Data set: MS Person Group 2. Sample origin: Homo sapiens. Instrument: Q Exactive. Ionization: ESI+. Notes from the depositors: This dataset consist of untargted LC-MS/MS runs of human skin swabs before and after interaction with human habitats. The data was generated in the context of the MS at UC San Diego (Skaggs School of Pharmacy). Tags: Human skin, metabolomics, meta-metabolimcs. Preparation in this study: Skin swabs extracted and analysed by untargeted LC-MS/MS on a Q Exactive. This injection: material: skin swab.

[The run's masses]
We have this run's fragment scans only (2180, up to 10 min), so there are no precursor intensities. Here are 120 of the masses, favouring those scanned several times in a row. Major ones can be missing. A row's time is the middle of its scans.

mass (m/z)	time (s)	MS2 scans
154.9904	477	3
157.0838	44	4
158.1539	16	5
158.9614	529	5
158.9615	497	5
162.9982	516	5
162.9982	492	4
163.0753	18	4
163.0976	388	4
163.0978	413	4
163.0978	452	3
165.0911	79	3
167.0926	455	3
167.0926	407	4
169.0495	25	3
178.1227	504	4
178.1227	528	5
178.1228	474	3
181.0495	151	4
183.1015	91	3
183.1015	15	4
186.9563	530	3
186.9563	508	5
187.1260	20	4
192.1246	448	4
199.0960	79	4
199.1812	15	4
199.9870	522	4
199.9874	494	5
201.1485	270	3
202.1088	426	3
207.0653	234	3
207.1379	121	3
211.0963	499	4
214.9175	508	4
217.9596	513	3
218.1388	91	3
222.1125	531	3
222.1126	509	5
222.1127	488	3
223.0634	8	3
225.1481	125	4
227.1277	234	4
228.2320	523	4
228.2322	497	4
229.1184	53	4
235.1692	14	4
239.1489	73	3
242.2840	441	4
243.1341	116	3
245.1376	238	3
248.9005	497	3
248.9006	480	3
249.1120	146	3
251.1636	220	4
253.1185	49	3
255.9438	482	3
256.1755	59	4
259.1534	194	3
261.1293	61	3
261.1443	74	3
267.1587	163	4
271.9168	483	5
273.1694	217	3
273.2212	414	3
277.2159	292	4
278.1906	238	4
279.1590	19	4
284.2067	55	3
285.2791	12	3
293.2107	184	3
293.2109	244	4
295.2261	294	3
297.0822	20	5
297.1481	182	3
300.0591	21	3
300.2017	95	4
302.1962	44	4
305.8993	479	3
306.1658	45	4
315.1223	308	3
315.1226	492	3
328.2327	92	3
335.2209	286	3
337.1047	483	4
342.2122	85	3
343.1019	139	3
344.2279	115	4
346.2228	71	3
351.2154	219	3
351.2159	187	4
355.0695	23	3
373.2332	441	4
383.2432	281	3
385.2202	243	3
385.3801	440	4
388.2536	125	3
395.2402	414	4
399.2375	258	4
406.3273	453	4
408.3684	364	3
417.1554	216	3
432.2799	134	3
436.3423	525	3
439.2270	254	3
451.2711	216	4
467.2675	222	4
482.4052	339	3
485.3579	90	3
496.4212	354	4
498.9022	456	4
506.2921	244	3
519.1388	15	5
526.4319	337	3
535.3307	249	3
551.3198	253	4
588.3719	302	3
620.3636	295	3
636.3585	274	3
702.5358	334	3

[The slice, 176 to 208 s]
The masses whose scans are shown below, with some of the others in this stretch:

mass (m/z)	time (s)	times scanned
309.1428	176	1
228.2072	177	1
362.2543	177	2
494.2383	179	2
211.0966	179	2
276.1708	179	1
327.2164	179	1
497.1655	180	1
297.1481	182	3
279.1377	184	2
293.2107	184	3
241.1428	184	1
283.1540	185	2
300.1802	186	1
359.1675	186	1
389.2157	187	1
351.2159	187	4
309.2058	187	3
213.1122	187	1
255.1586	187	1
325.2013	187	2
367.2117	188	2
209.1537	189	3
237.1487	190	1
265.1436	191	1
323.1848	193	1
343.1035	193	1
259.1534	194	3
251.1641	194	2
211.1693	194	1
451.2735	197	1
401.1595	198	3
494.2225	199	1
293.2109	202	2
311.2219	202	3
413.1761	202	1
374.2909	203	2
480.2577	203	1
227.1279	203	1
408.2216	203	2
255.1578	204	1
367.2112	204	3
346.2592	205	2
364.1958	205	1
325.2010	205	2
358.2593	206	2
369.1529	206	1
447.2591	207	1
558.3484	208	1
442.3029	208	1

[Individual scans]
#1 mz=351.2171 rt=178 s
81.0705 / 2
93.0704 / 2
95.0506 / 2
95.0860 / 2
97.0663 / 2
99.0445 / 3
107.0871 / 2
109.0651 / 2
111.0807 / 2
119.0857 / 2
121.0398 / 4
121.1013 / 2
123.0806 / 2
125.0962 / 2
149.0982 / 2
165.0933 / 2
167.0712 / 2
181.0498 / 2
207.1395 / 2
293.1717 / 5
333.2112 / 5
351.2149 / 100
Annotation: Ion formula C20H31O5+; adduct and structure open. This scan alone may not settle the call. Estimated probability 0.93.
Peak assignments:
m/z 81.0705 C6H9+
m/z 93.0704 C7H9+
m/z 95.0860 C7H11+
m/z 99.0445 C5H7O2+
m/z 109.0651 C7H9O+
m/z 111.0807 C7H11O+
m/z 119.0857 C9H11+
m/z 121.1013 C9H13+
m/z 123.0806 C8H11O+
m/z 125.0962 C8H13O+
m/z 167.0712 C9H11O3+
m/z 181.0498 C9H9O4+
m/z 351.2149 precursor

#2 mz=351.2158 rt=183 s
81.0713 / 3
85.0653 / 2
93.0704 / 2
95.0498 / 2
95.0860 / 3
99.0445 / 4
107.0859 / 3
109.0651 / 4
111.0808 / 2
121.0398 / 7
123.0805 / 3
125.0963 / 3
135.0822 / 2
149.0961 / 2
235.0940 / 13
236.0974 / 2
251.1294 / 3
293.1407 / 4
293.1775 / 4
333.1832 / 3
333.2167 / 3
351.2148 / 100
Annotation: Best ion formula, uncertain: C18H32NaO5+. Estimated probability 0.61.
Peak assignments:
m/z 85.0653 C5H9O+
m/z 93.0704 C7H9+
m/z 95.0498 C6H7O+
m/z 95.0860 C7H11+
m/z 99.0445 C5H7O2+
m/z 107.0859 C8H11+
m/z 109.0651 C7H9O+
m/z 111.0808 C7H11O+
m/z 123.0805 C8H11O+
m/z 125.0963 C8H13O+
m/z 149.0961 C10H13O+
m/z 235.0940 C11H16NaO4+
m/z 351.2148 precursor

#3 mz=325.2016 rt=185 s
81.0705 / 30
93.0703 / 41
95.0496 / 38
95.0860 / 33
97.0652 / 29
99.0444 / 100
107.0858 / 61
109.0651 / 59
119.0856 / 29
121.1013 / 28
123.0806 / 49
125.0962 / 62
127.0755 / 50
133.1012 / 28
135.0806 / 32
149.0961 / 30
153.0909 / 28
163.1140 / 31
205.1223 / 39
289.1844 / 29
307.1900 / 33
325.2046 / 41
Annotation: Likely formula C18H28O5 ([M+H]+, ion C18H29O5+). Estimated probability 0.85.
Candidates for C18H28O5 [M+H]+, with the chance of each:
Hymeglusin, CC(=CC(=O)O)C=C(C)CC(C)CCCCC1OC(=O)C1CO, p=9%
CC12CC3OCCCC3OC1CC1OC3CCCOC3CC1O2, p=5%
none of these, p=86%
Peak assignments:
m/z 81.0705 C6H9+
m/z 93.0703 C7H9+
m/z 95.0496 C6H7O+
m/z 95.0860 C7H11+
m/z 97.0652 C6H9O+
m/z 99.0444 C5H7O2+
m/z 107.0858 C8H11+
m/z 109.0651 C7H9O+
m/z 119.0856 C9H11+
m/z 121.1013 C9H13+
m/z 123.0806 C8H11O+
m/z 125.0962 C8H13O+
m/z 127.0755 C7H11O2+
m/z 133.1012 C10H13+
m/z 135.0806 C9H11O+
m/z 149.0961 C10H13O+
m/z 153.0909 C9H13O2+
m/z 205.1223 C13H17O2+
m/z 307.1900 C18H27O4+
m/z 325.2046 precursor

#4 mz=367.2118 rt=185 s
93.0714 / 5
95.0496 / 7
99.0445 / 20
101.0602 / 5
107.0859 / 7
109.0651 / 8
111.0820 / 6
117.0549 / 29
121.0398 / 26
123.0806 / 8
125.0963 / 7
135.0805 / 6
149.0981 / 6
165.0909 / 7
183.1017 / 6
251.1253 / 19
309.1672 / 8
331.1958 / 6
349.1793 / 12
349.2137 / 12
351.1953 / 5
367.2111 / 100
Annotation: Likely formula C20H30O6 ([M+H]+, ion C20H31O6+). This scan alone may not settle the call. Estimated probability 0.77.
Peak assignments:
m/z 95.0496 C6H7O+
m/z 99.0445 C5H7O2+
m/z 101.0602 C5H9O2+
m/z 107.0859 C8H11+
m/z 109.0651 C7H9O+
m/z 117.0549 C5H9O3+
m/z 123.0806 C8H11O+
m/z 125.0963 C8H13O+
m/z 135.0805 C9H11O+
m/z 165.0909 C10H13O2+
m/z 183.1017 C10H15O3+
m/z 367.2111 precursor

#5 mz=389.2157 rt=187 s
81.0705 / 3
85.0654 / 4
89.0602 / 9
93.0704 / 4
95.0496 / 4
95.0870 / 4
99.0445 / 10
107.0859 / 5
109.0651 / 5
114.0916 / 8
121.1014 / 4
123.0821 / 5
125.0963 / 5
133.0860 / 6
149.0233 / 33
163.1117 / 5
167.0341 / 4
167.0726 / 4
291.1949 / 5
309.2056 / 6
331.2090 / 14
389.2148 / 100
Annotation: Small ions: 133.0860 C6H13O3+, 125.0963 C8H13O+, 121.1014 C9H13+, 114.0916 C6H12NO+, 109.0651 C7H9O+, 107.0859 C8H11+, 99.0445 C5H7O2+, 95.0496 C6H7O+, 93.0704 C7H9+, 89.0602 C4H9O2+, 85.0654 C5H9O+, 81.0705 C6H9+. Commonly read as 133.0860 (polyethylene glycol unit), 89.0602 (polyethylene glycol unit), though other structures fit.

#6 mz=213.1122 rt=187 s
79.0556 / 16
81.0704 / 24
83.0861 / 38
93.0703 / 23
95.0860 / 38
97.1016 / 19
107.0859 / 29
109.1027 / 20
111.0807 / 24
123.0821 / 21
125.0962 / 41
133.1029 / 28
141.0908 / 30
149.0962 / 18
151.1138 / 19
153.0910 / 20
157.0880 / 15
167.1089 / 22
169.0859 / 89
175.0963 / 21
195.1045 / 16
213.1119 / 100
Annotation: Likely formula C11H16O4 ([M+H]+, ion C11H17O4+). Estimated probability 0.73.
Peak assignments:
m/z 81.0704 C6H9+
m/z 83.0861 C6H11+
m/z 93.0703 C7H9+
m/z 95.0860 C7H11+
m/z 97.1016 C7H13+
m/z 107.0859 C8H11+
m/z 111.0807 C7H11O+
m/z 125.0962 C8H13O+
m/z 141.0908 C8H13O2+
m/z 149.0962 C10H13O+
m/z 153.0910 C9H13O2+
m/z 169.0859 C9H13O3+
m/z 175.0963 C8H15O4+
m/z 213.1119 precursor

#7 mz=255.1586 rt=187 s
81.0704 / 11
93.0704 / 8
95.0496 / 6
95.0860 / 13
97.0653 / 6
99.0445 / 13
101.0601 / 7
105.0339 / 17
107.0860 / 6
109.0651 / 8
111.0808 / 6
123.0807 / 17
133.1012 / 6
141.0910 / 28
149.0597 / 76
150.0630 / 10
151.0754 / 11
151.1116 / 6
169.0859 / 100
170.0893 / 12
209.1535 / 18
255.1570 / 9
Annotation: Likely formula C14H22O4 ([M+H]+, ion C14H23O4+). Estimated probability 0.93.
Peak assignments:
m/z 81.0704 C6H9+
m/z 93.0704 C7H9+
m/z 95.0496 C6H7O+
m/z 95.0860 C7H11+
m/z 97.0653 C6H9O+
m/z 99.0445 C5H7O2+
m/z 101.0601 C5H9O2+
m/z 105.0339 C7H5O+
m/z 107.0860 C8H11+
m/z 109.0651 C7H9O+
m/z 111.0808 C7H11O+
m/z 123.0807 C8H11O+
m/z 133.1012 C10H13+
m/z 141.0910 C8H13O2+
m/z 151.0754 C9H11O2+
m/z 151.1116 C10H15O+
m/z 169.0859 C9H13O3+
m/z 209.1535 C13H21O2+
m/z 255.1570 precursor

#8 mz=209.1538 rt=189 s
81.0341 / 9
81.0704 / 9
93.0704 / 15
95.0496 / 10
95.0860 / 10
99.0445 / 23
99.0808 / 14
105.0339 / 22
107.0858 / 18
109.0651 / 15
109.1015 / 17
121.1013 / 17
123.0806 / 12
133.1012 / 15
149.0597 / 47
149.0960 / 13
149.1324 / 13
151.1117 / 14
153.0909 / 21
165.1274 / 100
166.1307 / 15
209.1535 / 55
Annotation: Likely formula C13H20O2 ([M+H]+, ion C13H21O2+). Estimated probability 0.86.
Peak assignments:
m/z 81.0341 C5H5O+
m/z 81.0704 C6H9+
m/z 93.0704 C7H9+
m/z 95.0496 C6H7O+
m/z 95.0860 C7H11+
m/z 99.0445 C5H7O2+
m/z 99.0808 C6H11O+
m/z 105.0339 C7H5O+
m/z 107.0858 C8H11+
m/z 109.0651 C7H9O+
m/z 109.1015 C8H13+
m/z 121.1013 C9H13+
m/z 123.0806 C8H11O+
m/z 133.1012 C10H13+
m/z 149.0960 C10H13O+
m/z 149.1324 C11H17+
m/z 151.1117 C10H15O+
m/z 153.0909 C9H13O2+
m/z 165.1274 C11H17O+
m/z 209.1535 precursor

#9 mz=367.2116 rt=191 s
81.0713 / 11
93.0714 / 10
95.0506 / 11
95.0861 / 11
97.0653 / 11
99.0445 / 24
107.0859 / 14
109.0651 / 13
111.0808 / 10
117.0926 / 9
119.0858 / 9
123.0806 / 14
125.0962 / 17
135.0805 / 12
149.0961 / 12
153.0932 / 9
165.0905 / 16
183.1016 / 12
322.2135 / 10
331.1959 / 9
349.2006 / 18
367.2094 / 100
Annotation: Ion formula C20H31O6+; adduct and structure open. This scan alone may not settle the call. Estimated probability 0.96.
Peak assignments:
m/z 95.0861 C7H11+
m/z 97.0653 C6H9O+
m/z 99.0445 C5H7O2+
m/z 107.0859 C8H11+
m/z 109.0651 C7H9O+
m/z 111.0808 C7H11O+
m/z 119.0858 C9H11+
m/z 123.0806 C8H11O+
m/z 125.0962 C8H13O+
m/z 135.0805 C9H11O+
m/z 149.0961 C10H13O+
m/z 165.0905 C10H13O2+
m/z 183.1016 C10H15O3+
m/z 322.2135 C19H30O4+•
m/z 349.2006 C20H29O5+
m/z 367.2094 precursor

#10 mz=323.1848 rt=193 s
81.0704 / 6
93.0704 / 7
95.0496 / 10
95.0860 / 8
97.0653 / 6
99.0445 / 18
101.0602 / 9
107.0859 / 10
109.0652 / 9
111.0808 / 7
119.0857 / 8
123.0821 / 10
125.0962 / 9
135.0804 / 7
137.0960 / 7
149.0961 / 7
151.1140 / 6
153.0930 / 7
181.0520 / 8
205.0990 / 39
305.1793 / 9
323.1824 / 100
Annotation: Small ions: 125.0962 C8H13O+, 119.0857 C9H11+, 111.0808 C7H11O+, 109.0652 C7H9O+, 107.0859 C8H11+, 101.0602 C5H9O2+, 99.0445 C5H7O2+, 97.0653 C6H9O+, 95.0860 C7H11+, 95.0496 C6H7O+, 93.0704 C7H9+, 81.0704 C6H9+.

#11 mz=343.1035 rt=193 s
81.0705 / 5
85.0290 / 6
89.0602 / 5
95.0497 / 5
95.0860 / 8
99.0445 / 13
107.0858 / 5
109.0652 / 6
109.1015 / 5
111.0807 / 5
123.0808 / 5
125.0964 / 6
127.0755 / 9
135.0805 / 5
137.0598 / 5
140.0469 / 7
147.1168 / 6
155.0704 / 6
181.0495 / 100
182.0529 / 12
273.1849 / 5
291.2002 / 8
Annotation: Best ion formula, uncertain: C15H19O9+. This scan alone may not settle the call. Estimated probability 0.62.
Peak assignments:
m/z 81.0705 C6H9+
m/z 85.0290 C4H5O2+
m/z 89.0602 C4H9O2+
m/z 95.0497 C6H7O+
m/z 95.0860 C7H11+
m/z 99.0445 C5H7O2+
m/z 107.0858 C8H11+
m/z 109.0652 C7H9O+
m/z 109.1015 C8H13+
m/z 111.0807 C7H11O+
m/z 123.0808 C8H11O+
m/z 125.0964 C8H13O+
m/z 127.0755 C7H11O2+
m/z 135.0805 C9H11O+
m/z 137.0598 C8H9O2+
m/z 147.1168 C11H15+
m/z 155.0704 C8H11O3+
m/z 181.0495 C9H9O4+

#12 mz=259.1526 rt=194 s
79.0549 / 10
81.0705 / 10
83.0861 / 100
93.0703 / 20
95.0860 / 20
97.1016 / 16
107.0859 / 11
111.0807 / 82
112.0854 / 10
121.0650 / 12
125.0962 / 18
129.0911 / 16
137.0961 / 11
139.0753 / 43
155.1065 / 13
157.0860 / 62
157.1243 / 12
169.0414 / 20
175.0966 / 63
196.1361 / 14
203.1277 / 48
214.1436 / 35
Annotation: Tentative formulas, best first: C13H23O5+, score 0.27. Small ions: 157.0860 C8H13O3+, 129.0911 C7H13O2+, 125.0962 C8H13O+, 111.0807 C7H11O+, 107.0859 C8H11+, 97.1016 C7H13+, 95.0860 C7H11+, 93.0703 C7H9+, 83.0861 C6H11+, 81.0705 C6H9+, 79.0549 C6H7+.

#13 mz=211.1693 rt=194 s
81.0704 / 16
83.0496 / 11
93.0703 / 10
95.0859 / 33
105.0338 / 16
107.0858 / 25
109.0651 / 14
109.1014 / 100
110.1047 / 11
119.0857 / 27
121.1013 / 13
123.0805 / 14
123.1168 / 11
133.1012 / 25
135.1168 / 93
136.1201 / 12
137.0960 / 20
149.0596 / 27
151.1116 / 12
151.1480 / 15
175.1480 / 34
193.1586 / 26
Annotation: Ion formula C13H23O2+; adduct and structure open. Estimated probability 1.00.
Peak assignments:
m/z 81.0704 C6H9+
m/z 83.0496 C5H7O+
m/z 93.0703 C7H9+
m/z 95.0859 C7H11+
m/z 107.0858 C8H11+
m/z 109.0651 C7H9O+
m/z 109.1014 C8H13+
m/z 121.1013 C9H13+
m/z 123.0805 C8H11O+
m/z 123.1168 C9H15+
m/z 133.1012 C10H13+
m/z 135.1168 C10H15+
m/z 137.0960 C9H13O+
m/z 151.1116 C10H15O+
m/z 151.1480 C11H19+
m/z 175.1480 C13H19+
m/z 193.1586 C13H21O+

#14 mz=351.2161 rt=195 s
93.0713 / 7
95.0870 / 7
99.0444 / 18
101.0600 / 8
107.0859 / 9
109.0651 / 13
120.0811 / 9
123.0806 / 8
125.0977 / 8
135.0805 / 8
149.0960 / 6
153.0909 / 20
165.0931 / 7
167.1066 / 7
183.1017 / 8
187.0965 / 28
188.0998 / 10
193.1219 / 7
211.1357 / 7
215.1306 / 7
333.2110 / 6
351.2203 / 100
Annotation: Small ions: 135.0805 C9H11O+, 123.0806 C8H11O+, 120.0811 C8H10N+, 109.0651 C7H9O+, 107.0859 C8H11+, 101.0600 C5H9O2+, 99.0444 C5H7O2+. Commonly read as 120.0811 (phenylalanine immonium), though other structures fit.

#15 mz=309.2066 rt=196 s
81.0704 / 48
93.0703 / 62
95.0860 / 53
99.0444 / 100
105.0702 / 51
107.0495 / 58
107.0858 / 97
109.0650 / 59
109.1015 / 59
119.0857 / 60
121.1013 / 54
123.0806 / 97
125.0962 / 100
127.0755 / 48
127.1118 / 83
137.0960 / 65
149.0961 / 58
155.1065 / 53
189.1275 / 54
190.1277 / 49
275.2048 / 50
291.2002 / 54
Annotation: Ion formula C18H29O4+; adduct and structure open. Estimated probability 1.00.
Peak assignments:
m/z 81.0704 C6H9+
m/z 93.0703 C7H9+
m/z 95.0860 C7H11+
m/z 99.0444 C5H7O2+
m/z 105.0702 C8H9+
m/z 107.0495 C7H7O+
m/z 107.0858 C8H11+
m/z 109.0650 C7H9O+
m/z 109.1015 C8H13+
m/z 119.0857 C9H11+
m/z 121.1013 C9H13+
m/z 123.0806 C8H11O+
m/z 125.0962 C8H13O+
m/z 127.0755 C7H11O2+
m/z 127.1118 C8H15O+
m/z 137.0960 C9H13O+
m/z 149.0961 C10H13O+
m/z 155.1065 C9H15O2+
m/z 189.1275 C13H17O+

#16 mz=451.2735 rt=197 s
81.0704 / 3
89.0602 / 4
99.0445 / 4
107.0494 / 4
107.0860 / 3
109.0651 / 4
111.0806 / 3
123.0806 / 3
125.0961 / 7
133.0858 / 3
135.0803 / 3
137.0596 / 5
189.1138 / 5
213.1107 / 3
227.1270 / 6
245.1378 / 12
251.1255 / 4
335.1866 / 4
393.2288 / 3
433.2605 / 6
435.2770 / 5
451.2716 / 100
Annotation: Small ions: 125.0961 C8H13O+, 123.0806 C8H11O+, 111.0806 C7H11O+, 109.0651 C7H9O+, 107.0860 C8H11+, 107.0494 C7H7O+, 99.0445 C5H7O2+, 89.0602 C4H9O2+, 81.0704 C6H9+. Commonly read as 89.0602 (polyethylene glycol unit), though other structures fit.

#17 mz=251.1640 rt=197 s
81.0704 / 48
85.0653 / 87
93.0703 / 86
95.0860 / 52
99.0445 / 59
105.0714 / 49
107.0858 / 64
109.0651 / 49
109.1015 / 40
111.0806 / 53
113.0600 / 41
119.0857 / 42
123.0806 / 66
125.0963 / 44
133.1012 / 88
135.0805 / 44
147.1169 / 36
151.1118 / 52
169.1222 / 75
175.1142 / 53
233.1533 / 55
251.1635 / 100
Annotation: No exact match. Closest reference: 5-hydroxyculmorin, CC1(C)C(O)CCC2(C)C3C(O)CC2(C)C(O)C31 ([M+H-2H2O]+ 219.1743), shifted by +31.9898 (+O2). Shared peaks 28, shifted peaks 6. Ion formula C15H23O3+. The formula is firmer than the structure.
Peak assignments:
m/z 81.0704 C6H9+
m/z 85.0653 C5H9O+
m/z 93.0703 C7H9+
m/z 95.0860 C7H11+
m/z 99.0445 C5H7O2+
m/z 107.0858 C8H11+
m/z 109.0651 C7H9O+
m/z 109.1015 C8H13+
m/z 111.0806 C7H11O+
m/z 113.0600 C6H9O2+
m/z 119.0857 C9H11+
m/z 123.0806 C8H11O+
m/z 125.0963 C8H13O+
m/z 133.1012 C10H13+
m/z 135.0805 C9H11O+
m/z 147.1169 C11H15+
m/z 169.1222 C10H17O2+
m/z 233.1533 C15H21O2+
m/z 251.1635 precursor

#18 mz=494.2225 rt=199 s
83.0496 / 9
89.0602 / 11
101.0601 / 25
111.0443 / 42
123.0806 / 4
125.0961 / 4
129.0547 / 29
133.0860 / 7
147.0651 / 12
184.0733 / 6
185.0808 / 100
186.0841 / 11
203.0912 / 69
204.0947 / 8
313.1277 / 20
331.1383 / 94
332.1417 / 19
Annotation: [M+NH4]+ of C21H32O12; best candidate, uncertain: O=C(O)CCCCC(=O)OCC(COC(=O)CCCCC(=O)O)OC(=O)CCCCC(=O)O. Estimated probability 0.69.
Candidates for C21H32O12 [M+NH4]+, with the chance of each:
O=C(O)CCCCC(=O)OCC(COC(=O)CCCCC(=O)O)OC(=O)CCCCC(=O)O, p=69%
none of these, p=31%
Peak assignments:
m/z 83.0496 C5H7O+
m/z 89.0602 C4H9O2+
m/z 101.0601 C5H9O2+
m/z 111.0443 C6H7O2+
m/z 123.0806 C8H11O+
m/z 125.0961 C8H13O+
m/z 129.0547 C6H9O3+
m/z 133.0860 C6H13O3+
m/z 147.0651 C6H11O4+
m/z 185.0808 C9H13O4+
m/z 203.0912 C9H15O5+
m/z 313.1277 C15H21O7+
m/z 331.1383 C15H23O8+

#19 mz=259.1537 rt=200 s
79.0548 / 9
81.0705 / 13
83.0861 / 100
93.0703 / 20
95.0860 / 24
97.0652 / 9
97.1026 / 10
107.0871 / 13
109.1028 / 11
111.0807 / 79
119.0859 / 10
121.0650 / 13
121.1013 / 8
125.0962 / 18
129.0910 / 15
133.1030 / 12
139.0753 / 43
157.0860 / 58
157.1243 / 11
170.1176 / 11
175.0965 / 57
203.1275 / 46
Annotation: Small ions: 157.0860 C8H13O3+, 129.0910 C7H13O2+, 125.0962 C8H13O+, 121.1013 C9H13+, 119.0859 C9H11+, 111.0807 C7H11O+, 97.0652 C6H9O+, 95.0860 C7H11+, 93.0703 C7H9+, 83.0861 C6H11+, 81.0705 C6H9+, 79.0548 C6H7+.

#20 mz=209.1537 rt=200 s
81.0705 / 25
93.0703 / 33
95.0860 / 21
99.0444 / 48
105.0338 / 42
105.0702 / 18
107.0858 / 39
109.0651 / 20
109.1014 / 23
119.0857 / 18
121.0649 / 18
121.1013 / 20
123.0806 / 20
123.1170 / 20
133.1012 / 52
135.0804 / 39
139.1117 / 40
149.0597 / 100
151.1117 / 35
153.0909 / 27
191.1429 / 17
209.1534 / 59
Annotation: Likely formula C13H20O2 ([M+H]+, ion C13H21O2+). Estimated probability 0.82.
Candidates for C13H20O2 [M+H]+, with the chance of each:
CC(=O)C=CC12OC1(C)CCCC2(C)C, p=7%
CC1=CC(=O)CC(C)(C)C1C=CC(C)O, p=6%
none of these, p=87%
Peak assignments:
m/z 81.0705 C6H9+
m/z 93.0703 C7H9+
m/z 95.0860 C7H11+
m/z 99.0444 C5H7O2+
m/z 105.0338 C7H5O+
m/z 105.0702 C8H9+
m/z 107.0858 C8H11+
m/z 109.0651 C7H9O+
m/z 109.1014 C8H13+
m/z 119.0857 C9H11+
m/z 121.0649 C8H9O+
m/z 121.1013 C9H13+
m/z 123.0806 C8H11O+
m/z 123.1170 C9H15+
m/z 133.1012 C10H13+
m/z 135.0804 C9H11O+
m/z 139.1117 C9H15O+
m/z 151.1117 C10H15O+
m/z 153.0909 C9H13O2+
m/z 191.1429 C13H19O+
m/z 209.1534 precursor

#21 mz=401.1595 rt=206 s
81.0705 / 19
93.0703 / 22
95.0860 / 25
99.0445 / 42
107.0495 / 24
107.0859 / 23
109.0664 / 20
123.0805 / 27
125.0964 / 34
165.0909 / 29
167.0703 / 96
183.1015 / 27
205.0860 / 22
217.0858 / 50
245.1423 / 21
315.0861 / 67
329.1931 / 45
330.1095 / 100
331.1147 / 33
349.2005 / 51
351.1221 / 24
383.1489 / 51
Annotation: Best ion formula, uncertain: C22H25O7+. Estimated probability 0.57.
Peak assignments:
m/z 81.0705 C6H9+
m/z 93.0703 C7H9+
m/z 95.0860 C7H11+
m/z 99.0445 C5H7O2+
m/z 107.0495 C7H7O+
m/z 107.0859 C8H11+
m/z 123.0805 C8H11O+
m/z 125.0964 C8H13O+
m/z 165.0909 C10H13O2+
m/z 167.0703 C9H11O3+
m/z 183.1015 C10H15O3+
m/z 205.0860 C12H13O3+
m/z 217.0858 C13H13O3+
m/z 315.0861 C17H15O6+
m/z 330.1095 C18H18O6+•
m/z 351.1221 C21H19O5+
m/z 383.1489 C22H23O6+

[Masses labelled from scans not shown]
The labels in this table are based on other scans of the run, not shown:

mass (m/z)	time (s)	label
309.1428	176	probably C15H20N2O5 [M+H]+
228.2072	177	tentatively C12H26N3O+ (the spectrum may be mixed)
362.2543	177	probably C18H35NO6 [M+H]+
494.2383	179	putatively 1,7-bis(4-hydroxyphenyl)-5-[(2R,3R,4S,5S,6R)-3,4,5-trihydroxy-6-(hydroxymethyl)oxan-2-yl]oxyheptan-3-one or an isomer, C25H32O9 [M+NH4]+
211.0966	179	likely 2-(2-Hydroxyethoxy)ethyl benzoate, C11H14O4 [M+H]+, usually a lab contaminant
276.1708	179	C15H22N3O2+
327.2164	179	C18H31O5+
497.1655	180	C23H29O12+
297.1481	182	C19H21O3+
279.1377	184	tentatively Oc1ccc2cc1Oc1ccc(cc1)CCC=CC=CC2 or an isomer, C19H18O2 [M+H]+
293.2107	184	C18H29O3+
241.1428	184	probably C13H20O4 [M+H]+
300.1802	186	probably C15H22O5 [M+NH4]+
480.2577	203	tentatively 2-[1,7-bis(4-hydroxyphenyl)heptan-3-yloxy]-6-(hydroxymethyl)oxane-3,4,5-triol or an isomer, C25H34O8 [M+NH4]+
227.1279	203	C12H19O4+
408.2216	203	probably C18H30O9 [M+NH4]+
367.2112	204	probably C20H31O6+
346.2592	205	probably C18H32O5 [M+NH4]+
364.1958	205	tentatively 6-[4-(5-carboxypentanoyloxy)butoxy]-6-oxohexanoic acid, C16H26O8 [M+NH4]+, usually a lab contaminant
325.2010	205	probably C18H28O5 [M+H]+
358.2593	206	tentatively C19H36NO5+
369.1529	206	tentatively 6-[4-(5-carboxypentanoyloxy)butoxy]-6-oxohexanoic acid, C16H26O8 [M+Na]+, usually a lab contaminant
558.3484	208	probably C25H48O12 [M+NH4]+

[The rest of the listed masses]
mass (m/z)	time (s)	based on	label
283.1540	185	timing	probably [M+H]+ of the molecule that gives 300.1802 (C15H22O5)
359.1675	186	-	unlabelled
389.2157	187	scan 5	unlabelled
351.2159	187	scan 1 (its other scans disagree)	probably C20H31O5+
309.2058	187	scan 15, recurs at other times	C18H29O4+ (perhaps background, or a peak's tail)
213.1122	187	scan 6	probably C11H16O4 [M+H]+
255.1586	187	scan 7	probably C14H22O4 [M+H]+
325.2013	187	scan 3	probably C18H28O5 [M+H]+
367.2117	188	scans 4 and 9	probably C20H30O6 [M+H]+
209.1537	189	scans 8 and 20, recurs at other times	probably C13H20O2 [M+H]+ (perhaps background, or a peak's tail)
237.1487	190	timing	probably [M+H-H2O]+ of the molecule that gives 255.1586 (C14H22O4)
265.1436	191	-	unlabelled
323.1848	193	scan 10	unlabelled
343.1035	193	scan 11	tentatively C15H19O9+
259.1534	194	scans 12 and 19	unlabelled
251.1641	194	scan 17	C15H23O3+
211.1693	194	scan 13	C13H23O2+
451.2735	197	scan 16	unlabelled
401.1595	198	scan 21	tentatively C22H25O7+
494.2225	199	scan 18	tentatively O=C(O)CCCCC(=O)OCC(COC(=O)CCCCC(=O)O)OC(=O)CCCCC(=O)O, C21H32O12 [M+NH4]+, usually a lab contaminant
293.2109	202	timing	probably [M+H-2H2O]+ of the molecule that gives 346.2592 (C18H32O5)
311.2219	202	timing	probably [M+H-H2O]+ of the molecule that gives 346.2592 (C18H32O5)
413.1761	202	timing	probably [M+Na]+ of the molecule that gives 408.2216 (C18H30O9)
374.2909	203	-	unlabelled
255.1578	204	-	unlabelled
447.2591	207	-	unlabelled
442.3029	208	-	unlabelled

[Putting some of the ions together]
- At 186 s, 2 masses probably come from one molecule, C15H22O5: 300.1802 [M+NH4]+ and 283.1540 [M+H]+.
- At 187 s, 2 masses probably come from one molecule, C14H22O4: 255.1586 [M+H]+ and 237.1487 [M+H-H2O]+.
- At 203 s, 2 masses probably come from one molecule, C18H30O9: 408.2216 [M+NH4]+ and 413.1761 [M+Na]+.
- At 205 s, 3 masses probably come from one molecule, C18H32O5: 346.2592 [M+NH4]+, 311.2219 [M+H-H2O]+ and 293.2109 [M+H-2H2O]+.